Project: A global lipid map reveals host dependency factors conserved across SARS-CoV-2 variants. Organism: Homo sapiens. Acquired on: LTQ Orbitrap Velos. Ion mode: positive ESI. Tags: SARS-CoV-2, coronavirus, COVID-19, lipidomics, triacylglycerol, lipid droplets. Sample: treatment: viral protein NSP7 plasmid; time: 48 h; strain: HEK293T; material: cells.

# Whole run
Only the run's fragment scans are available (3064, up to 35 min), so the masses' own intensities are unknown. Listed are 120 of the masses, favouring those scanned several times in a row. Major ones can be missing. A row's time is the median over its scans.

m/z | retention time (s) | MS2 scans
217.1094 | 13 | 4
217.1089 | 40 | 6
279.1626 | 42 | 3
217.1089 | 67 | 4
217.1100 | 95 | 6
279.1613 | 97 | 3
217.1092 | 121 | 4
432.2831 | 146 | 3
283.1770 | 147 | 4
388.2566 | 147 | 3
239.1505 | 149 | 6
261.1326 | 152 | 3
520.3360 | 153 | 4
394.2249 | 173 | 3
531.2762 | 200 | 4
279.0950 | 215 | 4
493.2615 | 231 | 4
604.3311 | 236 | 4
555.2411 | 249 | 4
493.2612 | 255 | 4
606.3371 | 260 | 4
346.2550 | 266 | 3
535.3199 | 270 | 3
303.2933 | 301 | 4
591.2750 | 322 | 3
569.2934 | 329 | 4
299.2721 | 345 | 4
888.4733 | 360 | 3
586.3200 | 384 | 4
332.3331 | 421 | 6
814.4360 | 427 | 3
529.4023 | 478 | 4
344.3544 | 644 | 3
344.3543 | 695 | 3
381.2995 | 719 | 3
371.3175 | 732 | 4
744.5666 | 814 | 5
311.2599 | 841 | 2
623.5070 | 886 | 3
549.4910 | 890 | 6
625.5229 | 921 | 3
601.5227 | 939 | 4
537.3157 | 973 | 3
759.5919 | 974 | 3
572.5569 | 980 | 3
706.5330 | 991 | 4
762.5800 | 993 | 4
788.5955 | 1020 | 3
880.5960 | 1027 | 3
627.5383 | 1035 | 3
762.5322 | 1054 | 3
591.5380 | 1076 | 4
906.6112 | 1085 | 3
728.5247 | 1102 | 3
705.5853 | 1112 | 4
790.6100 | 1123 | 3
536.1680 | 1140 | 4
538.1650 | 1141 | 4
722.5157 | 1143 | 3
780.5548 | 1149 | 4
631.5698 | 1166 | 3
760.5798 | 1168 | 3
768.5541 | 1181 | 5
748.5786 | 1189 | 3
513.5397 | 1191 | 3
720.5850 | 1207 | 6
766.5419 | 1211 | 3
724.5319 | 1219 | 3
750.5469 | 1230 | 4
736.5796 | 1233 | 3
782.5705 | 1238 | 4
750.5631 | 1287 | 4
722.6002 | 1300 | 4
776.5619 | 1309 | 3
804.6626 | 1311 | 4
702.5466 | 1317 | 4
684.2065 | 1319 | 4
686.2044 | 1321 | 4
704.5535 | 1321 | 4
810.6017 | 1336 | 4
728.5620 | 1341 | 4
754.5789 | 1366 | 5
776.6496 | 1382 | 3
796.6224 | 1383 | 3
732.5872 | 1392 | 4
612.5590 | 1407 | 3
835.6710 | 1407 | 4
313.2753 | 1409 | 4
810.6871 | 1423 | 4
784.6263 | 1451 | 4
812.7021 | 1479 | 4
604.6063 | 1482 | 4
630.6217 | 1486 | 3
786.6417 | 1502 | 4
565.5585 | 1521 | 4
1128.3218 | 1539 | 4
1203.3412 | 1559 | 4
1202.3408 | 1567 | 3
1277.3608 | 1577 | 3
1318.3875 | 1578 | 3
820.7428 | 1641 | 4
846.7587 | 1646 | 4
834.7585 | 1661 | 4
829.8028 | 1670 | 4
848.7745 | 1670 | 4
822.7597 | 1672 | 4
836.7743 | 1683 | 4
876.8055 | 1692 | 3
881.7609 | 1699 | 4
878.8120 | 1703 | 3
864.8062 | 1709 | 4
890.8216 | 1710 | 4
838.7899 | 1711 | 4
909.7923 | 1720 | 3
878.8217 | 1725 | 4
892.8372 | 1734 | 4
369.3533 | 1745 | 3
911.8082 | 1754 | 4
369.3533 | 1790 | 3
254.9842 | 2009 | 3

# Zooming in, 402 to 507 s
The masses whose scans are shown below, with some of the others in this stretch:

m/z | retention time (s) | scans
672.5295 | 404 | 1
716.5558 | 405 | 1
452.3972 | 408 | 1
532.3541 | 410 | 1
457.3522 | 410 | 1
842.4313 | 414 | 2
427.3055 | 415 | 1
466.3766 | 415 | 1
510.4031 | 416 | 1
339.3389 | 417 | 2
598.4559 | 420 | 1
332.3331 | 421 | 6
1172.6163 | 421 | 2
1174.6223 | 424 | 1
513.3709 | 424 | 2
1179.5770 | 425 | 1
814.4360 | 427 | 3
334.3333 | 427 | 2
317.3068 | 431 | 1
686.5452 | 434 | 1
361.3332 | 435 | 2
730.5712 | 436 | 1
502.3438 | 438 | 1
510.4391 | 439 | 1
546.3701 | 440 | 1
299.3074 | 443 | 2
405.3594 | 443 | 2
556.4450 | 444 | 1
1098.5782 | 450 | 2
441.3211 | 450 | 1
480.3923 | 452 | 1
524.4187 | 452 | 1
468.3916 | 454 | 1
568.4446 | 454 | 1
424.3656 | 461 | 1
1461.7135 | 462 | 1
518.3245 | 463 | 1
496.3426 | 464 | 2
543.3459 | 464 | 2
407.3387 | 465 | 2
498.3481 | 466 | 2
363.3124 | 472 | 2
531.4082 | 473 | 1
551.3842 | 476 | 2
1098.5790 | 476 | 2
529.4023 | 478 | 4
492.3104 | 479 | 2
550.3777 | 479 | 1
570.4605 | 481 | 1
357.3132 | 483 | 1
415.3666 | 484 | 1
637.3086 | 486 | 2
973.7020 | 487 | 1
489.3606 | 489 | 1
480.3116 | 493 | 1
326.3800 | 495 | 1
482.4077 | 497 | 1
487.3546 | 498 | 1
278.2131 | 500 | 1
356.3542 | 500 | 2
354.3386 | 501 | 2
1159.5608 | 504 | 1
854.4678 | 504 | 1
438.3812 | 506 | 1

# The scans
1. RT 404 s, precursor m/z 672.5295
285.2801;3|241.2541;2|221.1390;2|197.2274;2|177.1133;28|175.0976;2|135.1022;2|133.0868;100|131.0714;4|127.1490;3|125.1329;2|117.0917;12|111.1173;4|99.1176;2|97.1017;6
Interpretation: Tentatively CCCCCCCCCCCCCCOCCOCCOCCOCCOCCOCCOCCOCCOCCOCCO or a related isomer (C34H70O11, [M+NH4]+).
Peak assignments:
177.1133 C8H17O4+
133.0868 C6H13O3+
117.0917 C6H13O2+
97.1017 C7H13+
Possible structures for C34H70O11 [M+NH4]+ (probability):
CCCCCCCCCCCCCCOCCOCCOCCOCCOCCOCCOCCOCCOCCOCCO 0.30
something else 0.70

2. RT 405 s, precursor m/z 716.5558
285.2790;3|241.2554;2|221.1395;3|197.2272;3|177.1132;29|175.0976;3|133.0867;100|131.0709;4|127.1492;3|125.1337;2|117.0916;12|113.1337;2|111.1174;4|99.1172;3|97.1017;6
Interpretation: Tentatively CCCCCCCCCCCCCCOCCOCCOCCOCCOCCOCCOCCOCCOCCOCCOCCO or a related isomer (C36H74O12, [M+NH4]+). Class: Organooxygen compounds.
Peak assignments:
177.1132 C8H17O4+
133.0867 C6H13O3+
131.0709 C6H11O3+
117.0916 C6H13O2+
97.1017 C7H13+

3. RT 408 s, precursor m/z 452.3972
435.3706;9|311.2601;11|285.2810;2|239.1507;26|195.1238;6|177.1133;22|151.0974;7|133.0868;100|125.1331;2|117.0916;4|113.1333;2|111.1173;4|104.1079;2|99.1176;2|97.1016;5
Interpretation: Tentatively CCCCCCCCCCCCCCOCCOCCOCCOCCOCCO or a related isomer (C24H50O6, [M+NH4]+). Class: Organooxygen compounds.
Peak assignments:
435.3706 C24H51O6+ loss of NH3
239.1507 C10H23O6+
195.1238 C8H19O5+
151.0974 C6H15O4+
111.1173 C8H15+
97.1016 C7H13+
Possible structures for C24H50O6 [M+NH4]+ (probability):
CCCCCCCCCCCCCCOCCOCCOCCOCCOCCO 0.34
something else 0.66

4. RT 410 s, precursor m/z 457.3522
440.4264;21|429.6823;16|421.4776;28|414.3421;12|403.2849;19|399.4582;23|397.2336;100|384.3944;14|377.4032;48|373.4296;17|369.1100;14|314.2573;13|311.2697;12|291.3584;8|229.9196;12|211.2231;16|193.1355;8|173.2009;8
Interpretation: Appears at about the same time as scan 3, and the two masses fit one molecule, C24H50O6, as [M+NH4]+ there and [M+Na]+ here. The ion is then C24H50NaO6+.

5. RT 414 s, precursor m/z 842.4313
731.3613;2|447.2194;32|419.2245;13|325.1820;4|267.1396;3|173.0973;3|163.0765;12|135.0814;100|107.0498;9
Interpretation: Low-mass fragments fit 135.0814 C9H11O+, 107.0498 C7H7O+.

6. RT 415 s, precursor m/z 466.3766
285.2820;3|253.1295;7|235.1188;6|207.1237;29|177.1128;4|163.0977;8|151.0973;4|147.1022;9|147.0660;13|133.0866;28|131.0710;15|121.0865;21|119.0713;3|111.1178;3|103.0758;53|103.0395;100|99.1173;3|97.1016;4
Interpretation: Tentatively CCCCCCCCCCCCCCOCCOCCOCCOCCOCC(=O)O or a related isomer (C24H48O7, [M+NH4]+). Class: Carboxylic acids and derivatives.
Peak assignments:
253.1295 C10H21O7+
235.1188 C10H19O6+
207.1237 C9H19O5+
163.0977 C7H15O4+
151.0973 C6H15O4+
147.1022 C7H15O3+
147.0660 C6H11O4+
131.0710 C6H11O3+
121.0865 C5H13O3+
103.0758 C5H11O2+
103.0395 C4H7O3+

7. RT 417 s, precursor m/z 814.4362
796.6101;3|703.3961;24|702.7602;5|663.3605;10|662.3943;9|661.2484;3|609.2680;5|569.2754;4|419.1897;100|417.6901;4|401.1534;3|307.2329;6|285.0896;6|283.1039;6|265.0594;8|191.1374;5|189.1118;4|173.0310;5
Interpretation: Ion formula C51H60NO8+; adduct and structure open. Class: Benzene and substituted derivatives. This scan alone may not settle the call.
Peak assignments:
663.3605 C42H49NO6+•
609.2680 C41H37O5+
419.1897 C29H25NO2+•

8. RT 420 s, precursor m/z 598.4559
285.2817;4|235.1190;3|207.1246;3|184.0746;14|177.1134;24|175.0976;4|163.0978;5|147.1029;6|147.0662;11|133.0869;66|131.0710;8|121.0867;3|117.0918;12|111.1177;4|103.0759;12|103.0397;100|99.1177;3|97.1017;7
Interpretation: Ion C30H64NO10+, likely [M+NH4]+ of C30H60O10; structure open.
Peak assignments:
177.1134 C8H17O4+
175.0976 C8H15O4+
163.0978 C7H15O4+
147.1029 C7H15O3+
147.0662 C6H11O4+
133.0869 C6H13O3+
131.0710 C6H11O3+
117.0918 C6H13O2+
111.1177 C8H15+
103.0759 C5H11O2+
103.0397 C4H7O3+
97.1017 C7H13+
Possible structures for C30H60O10 [M+NH4]+ (probability):
CCCCCCCCCCCCCCOCCOCCOCCOCCOCCOCCOCCOCC(=O)O 0.13
CCCCCCCCCCCCCCOC(=O)COCCOCCOCCOCCOCCOCCOCCO (in silico) 0.06
CCCCCCCCCCOCCOCCOCCOCCOCCOCCOCCOCC(=O)OC(C)(C)C 0.05
something else 0.76

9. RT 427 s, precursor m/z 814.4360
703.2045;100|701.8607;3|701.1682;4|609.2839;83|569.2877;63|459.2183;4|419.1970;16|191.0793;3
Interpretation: Ion formula C51H60NO8+; adduct and structure open. This scan alone may not settle the call.

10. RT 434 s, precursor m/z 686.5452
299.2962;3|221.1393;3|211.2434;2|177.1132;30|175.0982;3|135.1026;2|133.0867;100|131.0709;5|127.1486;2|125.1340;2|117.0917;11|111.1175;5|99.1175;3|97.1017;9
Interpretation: Tentatively CCCCCCCCCCCCCCCOCCOCCOCCOCCOCCOCCOCCOCCOCCOCCO or a related isomer (C35H72O11, [M+NH4]+). Class: Organooxygen compounds.
Peak assignments:
177.1132 C8H17O4+
133.0867 C6H13O3+
131.0709 C6H11O3+
117.0917 C6H13O2+
111.1175 C8H15+
97.1017 C7H13+
Possible structures for C35H72O11 [M+NH4]+ (probability):
CCCCCCCCCCCCCCCOCCOCCOCCOCCOCCOCCOCCOCCOCCOCCO 0.32
something else 0.68

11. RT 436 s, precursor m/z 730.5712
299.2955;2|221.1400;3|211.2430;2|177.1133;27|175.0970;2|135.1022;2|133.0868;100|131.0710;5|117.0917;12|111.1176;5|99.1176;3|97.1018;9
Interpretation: Tentatively CCCCCCCCCCCCCCCOCCOCCOCCOCCOCCOCCOCCOCCOCCOCCOCCO or a related isomer (C37H76O12, [M+NH4]+). Class: Organooxygen compounds.
Peak assignments:
177.1133 C8H17O4+
133.0868 C6H13O3+
131.0710 C6H11O3+
117.0917 C6H13O2+
111.1176 C8H15+
97.1018 C7H13+
Possible structures for C37H76O12 [M+NH4]+ (probability):
CCCCCCCCCCCCCCCOCCOCCOCCOCCOCCOCCOCCOCCOCCOCCOCCO 0.34
something else 0.66

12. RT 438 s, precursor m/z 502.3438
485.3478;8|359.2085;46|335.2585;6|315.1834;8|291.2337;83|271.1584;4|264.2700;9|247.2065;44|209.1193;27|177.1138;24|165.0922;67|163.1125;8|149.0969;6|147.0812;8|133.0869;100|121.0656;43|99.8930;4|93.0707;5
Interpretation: Low-mass fragments fit 165.0922 C10H13O2+, 163.1125 C11H15O+, 149.0969 C10H13O+, 133.0869 C6H13O3+, 121.0656 C8H9O+, 93.0707 C7H9+.

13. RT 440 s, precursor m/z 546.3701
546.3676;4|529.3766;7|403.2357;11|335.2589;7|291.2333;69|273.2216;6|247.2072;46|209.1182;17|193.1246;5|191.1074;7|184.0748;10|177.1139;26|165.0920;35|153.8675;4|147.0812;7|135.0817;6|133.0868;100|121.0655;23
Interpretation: Low-mass fragments fit 135.0817 C9H11O+, 133.0868 C6H13O3+, 121.0655 C8H9O+.

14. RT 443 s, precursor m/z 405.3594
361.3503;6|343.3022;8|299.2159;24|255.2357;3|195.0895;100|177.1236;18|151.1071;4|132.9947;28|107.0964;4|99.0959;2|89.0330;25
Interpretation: Ion formula C23H49O5+; adduct and structure open. This scan alone may not settle the call. Some main peaks are unassigned, so the spectrum may be mixed.

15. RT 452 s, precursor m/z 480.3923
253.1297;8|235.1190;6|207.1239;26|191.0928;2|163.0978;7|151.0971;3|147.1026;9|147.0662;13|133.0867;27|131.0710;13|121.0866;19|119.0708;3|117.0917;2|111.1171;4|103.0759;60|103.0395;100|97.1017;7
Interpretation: Tentatively CCCCCCCCCCCCCCCOCCOCCOCCOCCOCC(=O)O or a related isomer (C25H50O7, [M+NH4]+).
Peak assignments:
253.1297 C10H21O7+
235.1190 C10H19O6+
207.1239 C9H19O5+
163.0978 C7H15O4+
147.1026 C7H15O3+
147.0662 C6H11O4+
131.0710 C6H11O3+
121.0866 C5H13O3+
103.0759 C5H11O2+
103.0395 C4H7O3+
97.1017 C7H13+

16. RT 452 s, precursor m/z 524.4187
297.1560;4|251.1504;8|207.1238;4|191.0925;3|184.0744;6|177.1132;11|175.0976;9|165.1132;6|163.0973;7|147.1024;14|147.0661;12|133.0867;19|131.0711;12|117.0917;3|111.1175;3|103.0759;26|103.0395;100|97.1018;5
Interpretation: Candidate ion formulas, none certain: C27H58NO8+, score 0.67. If right, neutral C27H54O8, [M+NH4]+. If C27H58NO8+: peaks explained: 251.1504 C11H23O6+, 207.1238 C9H19O5+, 175.0976 C8H15O4+, 165.1132 C7H17O4+, 163.0973 C7H15O4+, 147.1024 C7H15O3+, 147.0661 C6H11O4+, 131.0711 C6H11O3+, 103.0759 C5H11O2+, 103.0395 C4H7O3+, 97.1018 C7H13+.

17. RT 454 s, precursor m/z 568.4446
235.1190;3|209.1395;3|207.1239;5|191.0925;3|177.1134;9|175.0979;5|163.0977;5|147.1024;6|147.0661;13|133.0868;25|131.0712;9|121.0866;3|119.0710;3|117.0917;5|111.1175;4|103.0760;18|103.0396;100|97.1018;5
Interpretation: Tentative composition C29H62NO9+.
Peak assignments:
207.1239 C9H19O5+
177.1134 C8H17O4+
175.0979 C8H15O4+
163.0977 C7H15O4+
147.1024 C7H15O3+
147.0661 C6H11O4+
133.0868 C6H13O3+
131.0712 C6H11O3+
117.0917 C6H13O2+
103.0760 C5H11O2+
103.0396 C4H7O3+
97.1018 C7H13+

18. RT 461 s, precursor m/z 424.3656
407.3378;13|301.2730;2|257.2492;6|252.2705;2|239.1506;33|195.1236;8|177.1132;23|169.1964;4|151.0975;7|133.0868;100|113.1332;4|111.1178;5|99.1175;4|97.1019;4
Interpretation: Likely Laureth-5, CCCCCCCCCCCCOCCOCCOCCOCCOCCO or a close isomer (C22H46O6, [M+NH4]+). Class: Organooxygen compounds.
Peak assignments:
407.3378 C22H47O6+ loss of NH3
239.1506 C10H23O6+
195.1236 C8H19O5+
151.0975 C6H15O4+
111.1178 C8H15+
97.1019 C7H13+

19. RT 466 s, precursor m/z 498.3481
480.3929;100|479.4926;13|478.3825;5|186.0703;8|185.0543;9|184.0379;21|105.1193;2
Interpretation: Tentative composition C24H51NO7P+. What was isolated is the M+2 isotope of that ion.

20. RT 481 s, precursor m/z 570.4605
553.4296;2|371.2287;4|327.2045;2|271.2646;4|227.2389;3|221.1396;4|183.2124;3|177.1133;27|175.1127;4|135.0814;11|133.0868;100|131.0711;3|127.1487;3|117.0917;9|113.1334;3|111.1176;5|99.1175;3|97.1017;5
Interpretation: Ion C29H64NO9+, likely [M+NH4]+ of C29H60O9; structure open. Class: Organooxygen compounds.
Peak assignments:
177.1133 C8H17O4+
135.0814 C9H11O+
133.0868 C6H13O3+
117.0917 C6H13O2+
111.1176 C8H15+
97.1017 C7H13+
Possible structures for C29H60O9 [M+NH4]+ (probability):
CCCCCCCCCCCC(C)OCCOCCOCCOCCOCCOCCOCCOCCO 0.27
CCCCCCCCCCCCCOCCOCCOCCOCCOCCOCCOCCOCCO 0.18
something else 0.55

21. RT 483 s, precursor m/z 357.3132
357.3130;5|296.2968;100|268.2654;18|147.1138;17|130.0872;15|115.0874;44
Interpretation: Ion C20H41N2O3+, likely [M+H]+ of C20H40N2O3; structure open. Class: Carboxylic acids and derivatives.
Peak assignments:
357.3130 C20H41N2O3+ (precursor)
296.2968 C19H38NO+ loss of CH3NO2
268.2654 C17H34NO+ loss of C3H7NO2
147.1138 C6H15N2O2+
130.0872 C6H12NO2+
115.0874 C5H11N2O+
Possible structures for C20H40N2O3 [M+H]+ (probability):
N6-myristoyl lysine, CCCCCCCCCCCCCC(=O)NCCCCC(N)C(=O)O 0.24
2,5-diaminopentanoic acid pentadecanoic acid, CCCCCCCCCCCCCCC(=O)NC(CCCN)C(=O)O 0.13
Lys-C14:0, CCCCCCCCCCCCCC(=O)NC(CCCCN)C(=O)O 0.13
something else 0.50

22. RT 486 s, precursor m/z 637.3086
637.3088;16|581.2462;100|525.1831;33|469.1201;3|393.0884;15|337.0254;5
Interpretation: Precursor loses C4H8 to 581.2462. Candidate ion formulas, none certain: C28H46N4NaO11+, score 0.12.

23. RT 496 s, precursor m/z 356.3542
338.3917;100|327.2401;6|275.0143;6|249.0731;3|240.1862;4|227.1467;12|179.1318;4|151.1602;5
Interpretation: Ion formula C22H46NO2+; adduct and structure open. Some main peaks are unassigned, so the spectrum may be mixed.

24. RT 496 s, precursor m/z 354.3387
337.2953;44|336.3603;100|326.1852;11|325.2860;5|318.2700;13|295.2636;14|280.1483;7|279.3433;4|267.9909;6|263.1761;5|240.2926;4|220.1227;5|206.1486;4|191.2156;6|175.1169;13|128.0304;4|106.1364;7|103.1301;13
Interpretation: Tentative composition C22H44NO2+. Some main peaks are unassigned, so the spectrum may be mixed.

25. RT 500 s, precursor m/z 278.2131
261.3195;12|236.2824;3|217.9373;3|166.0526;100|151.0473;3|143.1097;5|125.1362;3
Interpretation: Tentative composition C17H28NO2+. Some main peaks are unassigned, so the spectrum may be mixed.

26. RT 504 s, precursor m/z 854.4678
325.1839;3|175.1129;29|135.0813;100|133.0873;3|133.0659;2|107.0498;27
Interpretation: Low-mass fragments fit 135.0813 C9H11O+, 107.0498 C7H7O+.

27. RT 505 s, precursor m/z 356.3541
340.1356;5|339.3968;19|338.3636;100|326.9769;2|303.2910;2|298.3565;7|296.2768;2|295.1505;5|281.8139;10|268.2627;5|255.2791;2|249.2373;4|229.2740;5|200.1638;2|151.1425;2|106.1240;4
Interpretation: Ion formula C22H46NO2+; adduct and structure open. Some main peaks are unassigned, so the spectrum may be mixed.

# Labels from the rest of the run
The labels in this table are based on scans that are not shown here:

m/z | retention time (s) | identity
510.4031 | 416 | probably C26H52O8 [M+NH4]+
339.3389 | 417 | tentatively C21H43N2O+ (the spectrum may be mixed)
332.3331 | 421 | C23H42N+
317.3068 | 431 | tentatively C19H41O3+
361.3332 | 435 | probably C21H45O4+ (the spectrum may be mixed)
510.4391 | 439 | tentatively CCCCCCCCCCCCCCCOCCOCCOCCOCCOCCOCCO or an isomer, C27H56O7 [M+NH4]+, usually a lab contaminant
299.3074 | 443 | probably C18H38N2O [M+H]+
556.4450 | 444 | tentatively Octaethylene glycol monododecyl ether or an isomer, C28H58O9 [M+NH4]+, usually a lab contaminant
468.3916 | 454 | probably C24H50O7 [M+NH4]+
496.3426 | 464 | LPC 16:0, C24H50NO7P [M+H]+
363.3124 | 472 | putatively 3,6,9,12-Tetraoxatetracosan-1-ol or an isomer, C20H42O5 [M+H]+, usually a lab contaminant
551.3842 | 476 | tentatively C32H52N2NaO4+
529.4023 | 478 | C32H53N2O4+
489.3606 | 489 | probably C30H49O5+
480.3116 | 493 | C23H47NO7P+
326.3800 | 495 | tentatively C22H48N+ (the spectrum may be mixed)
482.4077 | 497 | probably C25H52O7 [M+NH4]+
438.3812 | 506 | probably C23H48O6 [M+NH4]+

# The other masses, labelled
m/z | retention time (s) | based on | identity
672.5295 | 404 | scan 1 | tentatively CCCCCCCCCCCCCCOCCOCCOCCOCCOCCOCCOCCOCCOCCOCCO or an isomer, C34H70O11 [M+NH4]+, usually a lab contaminant
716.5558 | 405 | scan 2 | tentatively CCCCCCCCCCCCCCOCCOCCOCCOCCOCCOCCOCCOCCOCCOCCOCCO or an isomer, C36H74O12 [M+NH4]+, usually a lab contaminant
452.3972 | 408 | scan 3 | tentatively CCCCCCCCCCCCCCOCCOCCOCCOCCOCCO or an isomer, C24H50O6 [M+NH4]+, usually a lab contaminant
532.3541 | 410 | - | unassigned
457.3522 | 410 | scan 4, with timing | probably [M+Na]+ of the molecule that gives 452.3972 (tentatively CCCCCCCCCCCCCCOCCOCCOCCOCCOCCO or an isomer), usually a lab contaminant
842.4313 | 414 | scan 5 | unassigned
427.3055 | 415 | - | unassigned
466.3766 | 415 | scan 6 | tentatively CCCCCCCCCCCCCCOCCOCCOCCOCCOCC(=O)O or an isomer, C24H48O7 [M+NH4]+, usually a lab contaminant
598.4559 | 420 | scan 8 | probably C30H60O10 [M+NH4]+
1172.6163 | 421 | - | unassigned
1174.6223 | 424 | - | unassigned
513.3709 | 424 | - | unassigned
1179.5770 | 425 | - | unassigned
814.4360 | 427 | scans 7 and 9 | probably C51H60NO8+
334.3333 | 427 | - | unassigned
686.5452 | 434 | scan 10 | tentatively CCCCCCCCCCCCCCCOCCOCCOCCOCCOCCOCCOCCOCCOCCOCCO or an isomer, C35H72O11 [M+NH4]+, usually a lab contaminant
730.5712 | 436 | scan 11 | tentatively CCCCCCCCCCCCCCCOCCOCCOCCOCCOCCOCCOCCOCCOCCOCCOCCO or an isomer, C37H76O12 [M+NH4]+, usually a lab contaminant
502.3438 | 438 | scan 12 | unassigned
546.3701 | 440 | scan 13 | unassigned
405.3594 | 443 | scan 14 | probably C23H49O5+ (the spectrum may be mixed)
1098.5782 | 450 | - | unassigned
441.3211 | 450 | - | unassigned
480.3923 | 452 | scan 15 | tentatively CCCCCCCCCCCCCCCOCCOCCOCCOCCOCC(=O)O or an isomer, C25H50O7 [M+NH4]+, usually a lab contaminant
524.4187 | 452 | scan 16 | unassigned
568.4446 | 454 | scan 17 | tentatively C29H62NO9+
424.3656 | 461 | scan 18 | likely Laureth-5 or an isomer, C22H46O6 [M+NH4]+, usually a lab contaminant
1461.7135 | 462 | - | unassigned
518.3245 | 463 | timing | probably [M+Na]+ of the molecule that gives 496.3426 (LPC 16:0)
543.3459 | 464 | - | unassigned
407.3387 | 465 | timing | probably [M+H]+ of the molecule that gives 424.3656 (likely Laureth-5 or an isomer), usually a lab contaminant
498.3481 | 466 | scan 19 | perhaps an isotope peak of C24H51NO7P+
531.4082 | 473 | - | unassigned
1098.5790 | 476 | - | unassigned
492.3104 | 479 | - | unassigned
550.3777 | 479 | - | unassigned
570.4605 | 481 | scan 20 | probably C29H60O9 [M+NH4]+
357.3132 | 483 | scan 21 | probably C20H40N2O3 [M+H]+
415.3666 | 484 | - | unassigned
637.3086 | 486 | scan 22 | unassigned
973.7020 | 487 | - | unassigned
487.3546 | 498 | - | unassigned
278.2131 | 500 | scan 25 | tentatively C17H28NO2+ (the spectrum may be mixed)
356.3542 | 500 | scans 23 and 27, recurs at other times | probably C22H46NO2+ (the spectrum may be mixed) (perhaps background, or a peak's tail)
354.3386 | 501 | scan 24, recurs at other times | tentatively C22H44NO2+ (the spectrum may be mixed) (perhaps background, or a peak's tail)
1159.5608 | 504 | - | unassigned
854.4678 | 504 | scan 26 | unassigned

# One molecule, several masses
- At 408 s, 2 masses probably come from one molecule, tentatively CCCCCCCCCCCCCCOCCOCCOCCOCCOCCO or an isomer (C24H50O6), usually a lab contaminant: 452.3972 [M+NH4]+ and 457.3522 [M+Na]+.
- At 461 s, 2 masses probably come from one molecule, likely Laureth-5 or an isomer (C22H46O6), usually a lab contaminant: 424.3656 [M+NH4]+ and 407.3387 [M+H]+.
- At 464 s, 2 masses probably come from one molecule, LPC 16:0 (C24H50NO7P): 496.3426 [M+H]+ and 518.3245 [M+Na]+.